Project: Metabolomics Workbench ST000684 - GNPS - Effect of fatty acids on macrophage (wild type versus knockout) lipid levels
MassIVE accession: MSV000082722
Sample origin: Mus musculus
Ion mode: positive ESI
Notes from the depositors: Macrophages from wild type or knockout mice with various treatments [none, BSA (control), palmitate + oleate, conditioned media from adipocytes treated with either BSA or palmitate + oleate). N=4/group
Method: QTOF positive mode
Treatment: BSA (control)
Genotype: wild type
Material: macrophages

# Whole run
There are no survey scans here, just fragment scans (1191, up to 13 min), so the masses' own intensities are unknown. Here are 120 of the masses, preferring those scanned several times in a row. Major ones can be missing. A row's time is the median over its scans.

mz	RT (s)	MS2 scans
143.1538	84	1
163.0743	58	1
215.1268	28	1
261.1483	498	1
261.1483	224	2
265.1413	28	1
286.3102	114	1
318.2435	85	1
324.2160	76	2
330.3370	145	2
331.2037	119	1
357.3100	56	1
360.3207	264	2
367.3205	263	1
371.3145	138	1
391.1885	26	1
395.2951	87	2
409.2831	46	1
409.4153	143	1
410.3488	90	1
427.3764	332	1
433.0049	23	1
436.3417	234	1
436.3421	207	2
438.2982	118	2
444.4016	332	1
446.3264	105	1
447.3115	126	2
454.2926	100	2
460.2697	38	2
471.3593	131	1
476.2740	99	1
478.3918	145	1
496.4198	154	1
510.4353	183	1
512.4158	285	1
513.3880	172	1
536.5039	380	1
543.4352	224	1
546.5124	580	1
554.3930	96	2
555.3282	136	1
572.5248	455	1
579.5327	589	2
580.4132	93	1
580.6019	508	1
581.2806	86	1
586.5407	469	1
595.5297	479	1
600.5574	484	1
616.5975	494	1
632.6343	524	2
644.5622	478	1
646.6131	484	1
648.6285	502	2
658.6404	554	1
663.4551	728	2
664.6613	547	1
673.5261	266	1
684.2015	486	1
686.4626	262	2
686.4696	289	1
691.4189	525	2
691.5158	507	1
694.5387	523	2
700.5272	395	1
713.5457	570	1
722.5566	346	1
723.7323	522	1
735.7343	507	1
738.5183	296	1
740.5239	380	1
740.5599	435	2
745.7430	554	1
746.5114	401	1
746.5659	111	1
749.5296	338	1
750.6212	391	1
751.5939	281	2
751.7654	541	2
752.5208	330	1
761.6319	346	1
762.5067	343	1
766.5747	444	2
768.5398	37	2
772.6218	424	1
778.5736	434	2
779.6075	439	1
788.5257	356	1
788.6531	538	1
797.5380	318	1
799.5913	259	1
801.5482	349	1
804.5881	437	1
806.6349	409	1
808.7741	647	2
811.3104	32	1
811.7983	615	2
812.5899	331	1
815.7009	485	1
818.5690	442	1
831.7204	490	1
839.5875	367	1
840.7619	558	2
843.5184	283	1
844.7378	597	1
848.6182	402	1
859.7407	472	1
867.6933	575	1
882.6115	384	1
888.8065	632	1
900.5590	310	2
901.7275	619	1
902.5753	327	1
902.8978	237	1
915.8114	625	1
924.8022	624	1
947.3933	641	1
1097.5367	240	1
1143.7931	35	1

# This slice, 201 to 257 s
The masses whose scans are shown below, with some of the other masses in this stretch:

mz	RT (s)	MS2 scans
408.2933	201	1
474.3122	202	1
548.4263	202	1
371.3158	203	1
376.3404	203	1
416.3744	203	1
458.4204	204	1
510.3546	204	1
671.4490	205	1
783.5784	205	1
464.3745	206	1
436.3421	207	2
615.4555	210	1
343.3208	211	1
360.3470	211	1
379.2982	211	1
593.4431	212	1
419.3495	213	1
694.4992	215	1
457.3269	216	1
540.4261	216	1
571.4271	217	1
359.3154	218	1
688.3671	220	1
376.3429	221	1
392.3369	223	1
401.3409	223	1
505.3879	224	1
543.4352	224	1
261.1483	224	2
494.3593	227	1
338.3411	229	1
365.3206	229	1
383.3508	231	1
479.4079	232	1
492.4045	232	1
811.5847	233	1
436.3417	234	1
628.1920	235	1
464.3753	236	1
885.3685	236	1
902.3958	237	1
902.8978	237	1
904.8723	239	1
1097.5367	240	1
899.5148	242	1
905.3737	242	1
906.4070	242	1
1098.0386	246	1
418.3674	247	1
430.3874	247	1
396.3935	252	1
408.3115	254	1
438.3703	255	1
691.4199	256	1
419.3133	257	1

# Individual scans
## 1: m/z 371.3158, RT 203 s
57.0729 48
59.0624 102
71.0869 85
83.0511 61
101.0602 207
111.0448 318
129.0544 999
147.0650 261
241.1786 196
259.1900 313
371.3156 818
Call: Composition C22H43O4+; not identified further. Likely class: Fatty Acyls.
Assigned peaks:
m/z 371.3156 C22H43O4+ (precursor)
m/z 259.1900 C14H27O4+
m/z 241.1786 C14H25O3+
m/z 147.0650 C6H11O4+
m/z 129.0544 C6H9O3+
m/z 111.0448 C6H7O2+
m/z 101.0602 C5H9O2+

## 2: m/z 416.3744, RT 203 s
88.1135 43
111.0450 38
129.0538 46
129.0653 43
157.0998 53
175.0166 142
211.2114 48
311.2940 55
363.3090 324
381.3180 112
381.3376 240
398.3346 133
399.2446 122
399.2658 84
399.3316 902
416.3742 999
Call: Composition C24H50NO4+; not identified further. This scan alone may not settle the call.

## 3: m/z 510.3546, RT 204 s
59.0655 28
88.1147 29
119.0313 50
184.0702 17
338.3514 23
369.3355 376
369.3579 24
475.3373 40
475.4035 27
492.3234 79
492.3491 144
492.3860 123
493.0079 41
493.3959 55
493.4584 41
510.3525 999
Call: lysophosphatidylethanolamine; LPE 20:0; C25H52NO7P; [M+H]+. Branching and the place of the chain on the backbone are not determined.
Assigned peaks:
m/z 510.3525 C25H53NO7P+ (precursor)
m/z 369.3355 C23H45O3+

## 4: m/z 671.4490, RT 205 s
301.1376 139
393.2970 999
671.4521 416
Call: Best ion formula, uncertain: C38H64NaO8+.
Assigned peaks:
m/z 671.4521 C38H64NaO8+ (precursor)
m/z 393.2970 C22H42NaO4+

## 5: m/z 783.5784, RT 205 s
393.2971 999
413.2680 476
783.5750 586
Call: Ion C46H80NaO8+, likely [M+Na]+ of C46H80O8; structure open.
Assigned peaks:
m/z 783.5750 C46H80NaO8+ (precursor)
m/z 393.2971 C22H42NaO4+

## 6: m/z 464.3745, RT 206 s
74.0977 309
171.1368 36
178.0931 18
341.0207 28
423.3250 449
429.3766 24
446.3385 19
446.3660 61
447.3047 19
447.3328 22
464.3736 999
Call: Best ion formula, uncertain: C28H50NO4+. This scan alone may not settle the call.

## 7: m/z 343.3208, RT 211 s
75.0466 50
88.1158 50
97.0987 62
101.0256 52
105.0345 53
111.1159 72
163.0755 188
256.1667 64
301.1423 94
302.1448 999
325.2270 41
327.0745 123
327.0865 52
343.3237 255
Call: Composition C21H43O3+; not identified further. This scan alone may not settle the call. Some main peaks are unassigned, so the spectrum may be mixed.

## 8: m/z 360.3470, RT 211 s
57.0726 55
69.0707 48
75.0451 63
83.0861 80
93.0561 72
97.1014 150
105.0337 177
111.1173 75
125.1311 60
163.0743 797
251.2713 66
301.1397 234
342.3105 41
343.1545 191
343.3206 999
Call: Best ion formula, uncertain: C21H46NO3+. This ion alone may not settle the call.

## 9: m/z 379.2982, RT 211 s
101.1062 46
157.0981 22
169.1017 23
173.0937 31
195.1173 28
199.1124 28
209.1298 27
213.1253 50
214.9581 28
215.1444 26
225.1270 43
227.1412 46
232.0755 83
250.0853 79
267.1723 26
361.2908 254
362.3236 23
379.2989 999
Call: Low-mass fragments fit 169.1017 C13H13+.

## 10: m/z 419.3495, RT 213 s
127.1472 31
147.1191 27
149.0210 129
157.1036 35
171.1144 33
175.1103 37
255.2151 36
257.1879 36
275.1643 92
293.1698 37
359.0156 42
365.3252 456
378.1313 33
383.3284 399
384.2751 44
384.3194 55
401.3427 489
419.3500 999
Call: Best ion formula, uncertain: C27H47O3+. This scan alone may not settle the call.

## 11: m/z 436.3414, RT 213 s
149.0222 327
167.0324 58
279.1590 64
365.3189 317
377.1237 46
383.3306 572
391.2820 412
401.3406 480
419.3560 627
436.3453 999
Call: Composition C26H46NO4+; not identified further. This scan alone may not settle the call. Some main peaks are unassigned, so the spectrum may be mixed.

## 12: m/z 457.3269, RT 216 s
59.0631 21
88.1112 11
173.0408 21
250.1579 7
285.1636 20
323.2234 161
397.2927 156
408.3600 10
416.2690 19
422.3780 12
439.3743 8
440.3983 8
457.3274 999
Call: Best ion formula, uncertain: C27H46NaO4+. This ion alone may not settle the call.

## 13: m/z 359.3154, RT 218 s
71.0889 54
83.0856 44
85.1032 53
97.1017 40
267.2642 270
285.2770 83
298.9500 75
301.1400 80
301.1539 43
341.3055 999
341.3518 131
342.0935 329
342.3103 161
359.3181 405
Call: A weak lead: MG 18:0, C21H42O4, [M+H]+. This scan alone may not settle the call.
Assigned peaks:
m/z 359.3181 C21H43O4+ (precursor)
m/z 341.3055 C21H41O3+ (loss of H2O)
m/z 97.1017 C7H13+
m/z 83.0856 C6H11+

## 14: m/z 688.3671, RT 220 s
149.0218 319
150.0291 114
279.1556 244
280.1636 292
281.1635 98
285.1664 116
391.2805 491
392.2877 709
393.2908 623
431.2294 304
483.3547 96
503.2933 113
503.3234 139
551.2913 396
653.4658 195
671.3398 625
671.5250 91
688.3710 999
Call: Neutral losses: NH3 to 671.3398. Low-mass fragments fit 150.0291 C6H4N3O2+.

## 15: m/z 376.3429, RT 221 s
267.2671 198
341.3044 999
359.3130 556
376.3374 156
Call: Elutes with scan 13, and together they fit one molecule, C21H42O4, as [M+H]+ there and [M+NH4]+ here. So this ion is probably C21H46NO4+.
Assigned peaks:
m/z 341.3044 C21H41O3+ (loss of H2O + NH3)
m/z 267.2671 C18H35O+

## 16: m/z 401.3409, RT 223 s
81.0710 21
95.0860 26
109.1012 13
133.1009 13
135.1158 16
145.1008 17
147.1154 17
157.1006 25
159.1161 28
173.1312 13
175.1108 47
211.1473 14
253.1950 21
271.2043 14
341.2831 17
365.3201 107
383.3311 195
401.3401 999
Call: Ion C27H45O2+, likely [M+H]+ of C27H44O2; structure open.
Assigned peaks:
m/z 401.3401 C27H45O2+ (precursor)
m/z 383.3311 C27H43O+ (loss of H2O)
m/z 365.3201 C27H41+ (loss of 2 H2O)
m/z 341.2831 C24H37O+ (loss of C3H8O)
m/z 271.2043 C19H27O+
m/z 211.1473 C16H19+
m/z 175.1108 C12H15O+
m/z 159.1161 C12H15+
m/z 157.1006 C12H13+
m/z 145.1008 C11H13+
m/z 133.1009 C10H13+
m/z 109.1012 C8H13+
m/z 95.0860 C7H11+

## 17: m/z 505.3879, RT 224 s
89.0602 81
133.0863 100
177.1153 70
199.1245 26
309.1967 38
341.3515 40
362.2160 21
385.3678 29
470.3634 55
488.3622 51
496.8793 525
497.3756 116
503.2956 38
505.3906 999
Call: Low-mass fragments fit 133.0863 C6H13O3+, 89.0602 C4H9O2+. Often a marker: 133.0863 (polyethylene glycol unit), 89.0602 (polyethylene glycol unit); isomers are possible.

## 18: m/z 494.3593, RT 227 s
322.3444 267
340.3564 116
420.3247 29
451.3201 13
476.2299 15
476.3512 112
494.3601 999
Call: Composition C25H53NO6P+; not identified further.

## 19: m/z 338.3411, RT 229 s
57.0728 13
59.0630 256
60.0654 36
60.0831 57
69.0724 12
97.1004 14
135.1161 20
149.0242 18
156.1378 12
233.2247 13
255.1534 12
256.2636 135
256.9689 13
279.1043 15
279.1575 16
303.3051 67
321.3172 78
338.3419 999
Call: Composition C22H44NO+; not identified further.

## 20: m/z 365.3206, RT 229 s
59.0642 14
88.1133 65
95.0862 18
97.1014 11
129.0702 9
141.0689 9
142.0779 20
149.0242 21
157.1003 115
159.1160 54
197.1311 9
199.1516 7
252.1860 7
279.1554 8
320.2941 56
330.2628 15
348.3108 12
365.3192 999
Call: Best ion formula, uncertain: C27H41+. This ion alone may not settle the call.

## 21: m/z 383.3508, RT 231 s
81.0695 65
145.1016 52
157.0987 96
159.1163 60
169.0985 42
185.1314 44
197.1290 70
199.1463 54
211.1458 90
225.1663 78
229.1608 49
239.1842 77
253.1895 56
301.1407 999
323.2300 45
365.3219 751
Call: Low-mass fragments fit 159.1163 C12H15+, 145.1016 C11H13+, 81.0695 C6H9+.

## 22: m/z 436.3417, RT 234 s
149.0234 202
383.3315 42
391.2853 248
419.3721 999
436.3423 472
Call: Best ion formula, uncertain: C26H46NO4+. This ion alone may not settle the call.

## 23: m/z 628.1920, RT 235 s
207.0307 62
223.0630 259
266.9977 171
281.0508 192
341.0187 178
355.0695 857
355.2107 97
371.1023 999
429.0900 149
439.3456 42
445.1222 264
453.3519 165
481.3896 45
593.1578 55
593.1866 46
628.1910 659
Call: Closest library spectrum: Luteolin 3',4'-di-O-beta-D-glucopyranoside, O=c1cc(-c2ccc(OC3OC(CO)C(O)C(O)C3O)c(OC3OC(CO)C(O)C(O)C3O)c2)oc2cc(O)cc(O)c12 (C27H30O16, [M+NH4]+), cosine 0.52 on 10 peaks; too weak to name it.

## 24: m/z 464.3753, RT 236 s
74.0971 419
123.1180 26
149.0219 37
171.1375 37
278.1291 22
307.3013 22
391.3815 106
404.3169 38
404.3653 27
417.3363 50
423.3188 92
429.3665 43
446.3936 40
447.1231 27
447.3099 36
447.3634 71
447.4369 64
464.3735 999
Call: Best ion formula, uncertain: C28H50NO4+.
Assigned peaks:
m/z 464.3735 C28H50NO4+ (precursor)
m/z 417.3363 C27H45O3+ (loss of CH5NO)
m/z 404.3169 C25H42NO3+ (loss of C3H8O)
m/z 307.3013 C21H39O+
m/z 171.1375 C10H19O2+
m/z 74.0971 C4H12N+

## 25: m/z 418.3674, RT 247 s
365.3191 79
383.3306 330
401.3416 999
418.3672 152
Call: Composition C27H48NO2+; not identified further.
Assigned peaks:
m/z 418.3672 C27H48NO2+ (precursor)
m/z 401.3416 C27H45O2+ (loss of NH3)
m/z 383.3306 C27H43O+ (loss of H2O + NH3)
m/z 365.3191 C27H41+ (loss of 2 H2O + NH3)

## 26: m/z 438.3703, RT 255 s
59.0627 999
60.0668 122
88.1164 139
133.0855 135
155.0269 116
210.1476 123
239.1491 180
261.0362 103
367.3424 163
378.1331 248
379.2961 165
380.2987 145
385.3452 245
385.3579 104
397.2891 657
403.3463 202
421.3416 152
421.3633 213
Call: Neutral losses: NH3 to 421.3416, C3H9N to 379.2961.

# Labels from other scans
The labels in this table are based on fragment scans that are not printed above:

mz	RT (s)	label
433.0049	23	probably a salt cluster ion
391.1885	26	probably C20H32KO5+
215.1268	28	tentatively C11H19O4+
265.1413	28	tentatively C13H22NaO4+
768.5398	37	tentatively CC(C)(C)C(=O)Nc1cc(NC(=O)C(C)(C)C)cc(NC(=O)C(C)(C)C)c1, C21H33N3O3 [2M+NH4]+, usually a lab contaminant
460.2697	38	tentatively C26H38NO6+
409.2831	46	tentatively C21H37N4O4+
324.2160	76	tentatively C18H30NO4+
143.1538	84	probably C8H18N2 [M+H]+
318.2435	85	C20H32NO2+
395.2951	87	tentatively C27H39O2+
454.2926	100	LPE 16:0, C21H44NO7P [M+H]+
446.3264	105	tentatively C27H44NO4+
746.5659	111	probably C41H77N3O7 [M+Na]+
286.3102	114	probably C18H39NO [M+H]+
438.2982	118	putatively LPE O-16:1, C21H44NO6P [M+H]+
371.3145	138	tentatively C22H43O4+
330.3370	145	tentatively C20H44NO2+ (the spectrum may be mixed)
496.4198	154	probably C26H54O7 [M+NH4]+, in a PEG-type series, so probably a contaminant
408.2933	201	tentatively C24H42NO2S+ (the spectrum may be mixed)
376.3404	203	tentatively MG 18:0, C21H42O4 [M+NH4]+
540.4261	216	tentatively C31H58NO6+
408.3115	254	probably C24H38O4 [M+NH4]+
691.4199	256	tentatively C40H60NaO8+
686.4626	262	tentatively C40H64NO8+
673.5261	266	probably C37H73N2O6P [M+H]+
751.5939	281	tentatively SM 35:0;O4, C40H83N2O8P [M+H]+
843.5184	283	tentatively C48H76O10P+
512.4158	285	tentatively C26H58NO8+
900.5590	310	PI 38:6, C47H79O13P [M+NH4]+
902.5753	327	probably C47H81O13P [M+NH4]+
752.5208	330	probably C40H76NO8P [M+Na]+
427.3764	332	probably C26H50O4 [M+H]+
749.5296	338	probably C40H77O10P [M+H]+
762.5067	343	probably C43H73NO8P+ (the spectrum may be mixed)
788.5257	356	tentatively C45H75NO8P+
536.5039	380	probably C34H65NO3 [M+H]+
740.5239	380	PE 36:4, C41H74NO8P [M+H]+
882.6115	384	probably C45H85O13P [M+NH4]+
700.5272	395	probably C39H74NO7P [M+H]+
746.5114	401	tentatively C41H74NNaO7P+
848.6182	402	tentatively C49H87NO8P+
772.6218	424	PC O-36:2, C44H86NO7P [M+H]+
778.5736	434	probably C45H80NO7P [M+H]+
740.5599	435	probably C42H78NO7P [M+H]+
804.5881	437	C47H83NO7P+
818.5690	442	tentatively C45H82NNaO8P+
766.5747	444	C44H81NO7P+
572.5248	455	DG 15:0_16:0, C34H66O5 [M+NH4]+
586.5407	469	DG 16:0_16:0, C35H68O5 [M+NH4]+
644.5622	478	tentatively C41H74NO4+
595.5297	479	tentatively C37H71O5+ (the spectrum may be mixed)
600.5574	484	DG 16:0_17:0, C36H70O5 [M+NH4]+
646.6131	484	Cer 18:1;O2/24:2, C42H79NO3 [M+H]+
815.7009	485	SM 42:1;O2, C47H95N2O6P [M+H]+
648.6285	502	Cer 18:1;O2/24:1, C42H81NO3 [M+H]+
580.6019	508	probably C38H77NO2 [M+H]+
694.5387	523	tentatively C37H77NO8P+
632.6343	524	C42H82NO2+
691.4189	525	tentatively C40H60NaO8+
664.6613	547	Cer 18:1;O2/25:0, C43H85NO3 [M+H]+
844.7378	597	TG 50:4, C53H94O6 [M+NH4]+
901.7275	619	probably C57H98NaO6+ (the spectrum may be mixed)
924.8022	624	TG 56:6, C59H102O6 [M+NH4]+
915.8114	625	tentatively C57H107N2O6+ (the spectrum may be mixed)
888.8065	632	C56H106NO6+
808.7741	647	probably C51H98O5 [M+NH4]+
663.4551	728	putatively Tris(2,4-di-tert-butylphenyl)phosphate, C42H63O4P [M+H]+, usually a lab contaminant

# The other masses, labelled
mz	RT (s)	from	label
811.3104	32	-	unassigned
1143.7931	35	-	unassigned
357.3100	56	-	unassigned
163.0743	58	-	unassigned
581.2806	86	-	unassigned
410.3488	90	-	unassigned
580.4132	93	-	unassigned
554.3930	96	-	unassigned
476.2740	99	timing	probably [M+Na]+ of the molecule that gives 454.2926 (LPE 16:0)
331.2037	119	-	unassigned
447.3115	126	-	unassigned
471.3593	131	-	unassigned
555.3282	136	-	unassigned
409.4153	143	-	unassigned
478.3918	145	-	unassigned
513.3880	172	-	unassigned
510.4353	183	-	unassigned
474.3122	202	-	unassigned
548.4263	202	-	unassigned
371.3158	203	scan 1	C22H43O4+
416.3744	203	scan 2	probably C24H50NO4+
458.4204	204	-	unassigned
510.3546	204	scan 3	LPE 20:0, C25H52NO7P [M+H]+
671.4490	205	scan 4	tentatively C38H64NaO8+
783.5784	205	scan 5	probably C46H80O8 [M+Na]+
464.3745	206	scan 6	tentatively C28H50NO4+
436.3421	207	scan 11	probably C26H46NO4+ (the spectrum may be mixed)
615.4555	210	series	likely an ethoxylated polymer, in a series 44.026 Da apart in neutral mass
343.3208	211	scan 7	probably C21H43O3+ (the spectrum may be mixed)
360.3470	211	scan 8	tentatively C21H46NO3+
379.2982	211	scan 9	unassigned
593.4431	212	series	likely an ethoxylated polymer, in a series 44.026 Da apart in neutral mass
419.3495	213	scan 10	tentatively C27H47O3+
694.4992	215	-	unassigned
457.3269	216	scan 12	tentatively C27H46NaO4+
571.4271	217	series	likely an ethoxylated polymer, in a series 44.026 Da apart in neutral mass
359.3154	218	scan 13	tentatively MG 18:0, C21H42O4 [M+H]+
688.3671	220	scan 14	unassigned
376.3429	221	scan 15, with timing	probably [M+NH4]+ of the molecule that gives 359.3154 (tentatively MG 18:0)
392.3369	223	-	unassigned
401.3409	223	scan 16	probably C27H44O2 [M+H]+
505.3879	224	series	likely an ethoxylated polymer, in a series 44.026 Da apart in neutral mass
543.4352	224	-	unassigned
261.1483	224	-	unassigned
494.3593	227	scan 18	probably C25H53NO6P+
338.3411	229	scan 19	probably C22H44NO+
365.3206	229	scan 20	tentatively C27H41+
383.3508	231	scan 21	unassigned
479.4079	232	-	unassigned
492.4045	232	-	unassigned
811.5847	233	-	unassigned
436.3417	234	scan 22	tentatively C26H46NO4+
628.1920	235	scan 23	unassigned
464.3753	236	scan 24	tentatively C28H50NO4+
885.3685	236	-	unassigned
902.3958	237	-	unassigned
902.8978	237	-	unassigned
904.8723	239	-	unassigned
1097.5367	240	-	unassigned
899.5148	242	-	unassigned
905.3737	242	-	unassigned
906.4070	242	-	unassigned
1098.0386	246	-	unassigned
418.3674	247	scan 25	C27H48NO2+
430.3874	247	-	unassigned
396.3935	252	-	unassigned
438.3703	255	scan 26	unassigned
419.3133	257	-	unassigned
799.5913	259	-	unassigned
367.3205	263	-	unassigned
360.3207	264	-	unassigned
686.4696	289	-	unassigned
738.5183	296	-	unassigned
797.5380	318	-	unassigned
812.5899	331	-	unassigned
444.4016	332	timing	probably [M+NH4]+ of the molecule that gives 427.3764 (C26H50O4)
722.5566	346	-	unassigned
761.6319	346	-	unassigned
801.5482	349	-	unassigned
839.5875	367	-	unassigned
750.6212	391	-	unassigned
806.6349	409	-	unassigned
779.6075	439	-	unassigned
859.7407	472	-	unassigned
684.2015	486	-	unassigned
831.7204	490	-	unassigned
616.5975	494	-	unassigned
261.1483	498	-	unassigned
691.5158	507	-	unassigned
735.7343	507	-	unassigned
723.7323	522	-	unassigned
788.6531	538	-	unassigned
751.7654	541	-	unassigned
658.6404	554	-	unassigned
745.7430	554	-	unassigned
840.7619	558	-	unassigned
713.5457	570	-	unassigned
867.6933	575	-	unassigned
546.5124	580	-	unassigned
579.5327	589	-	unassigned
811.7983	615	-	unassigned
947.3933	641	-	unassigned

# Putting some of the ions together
- At 100 s, 2 masses probably come from one molecule, LPE 16:0 (C21H44NO7P): 454.2926 [M+H]+ and 476.2740 [M+Na]+.
- At 218 s, 2 masses probably come from one molecule, tentatively MG 18:0 (C21H42O4): 359.3154 [M+H]+ and 376.3429 [M+NH4]+.
- At 332 s, 2 masses probably come from one molecule, C26H50O4: 427.3764 [M+H]+ and 444.4016 [M+NH4]+.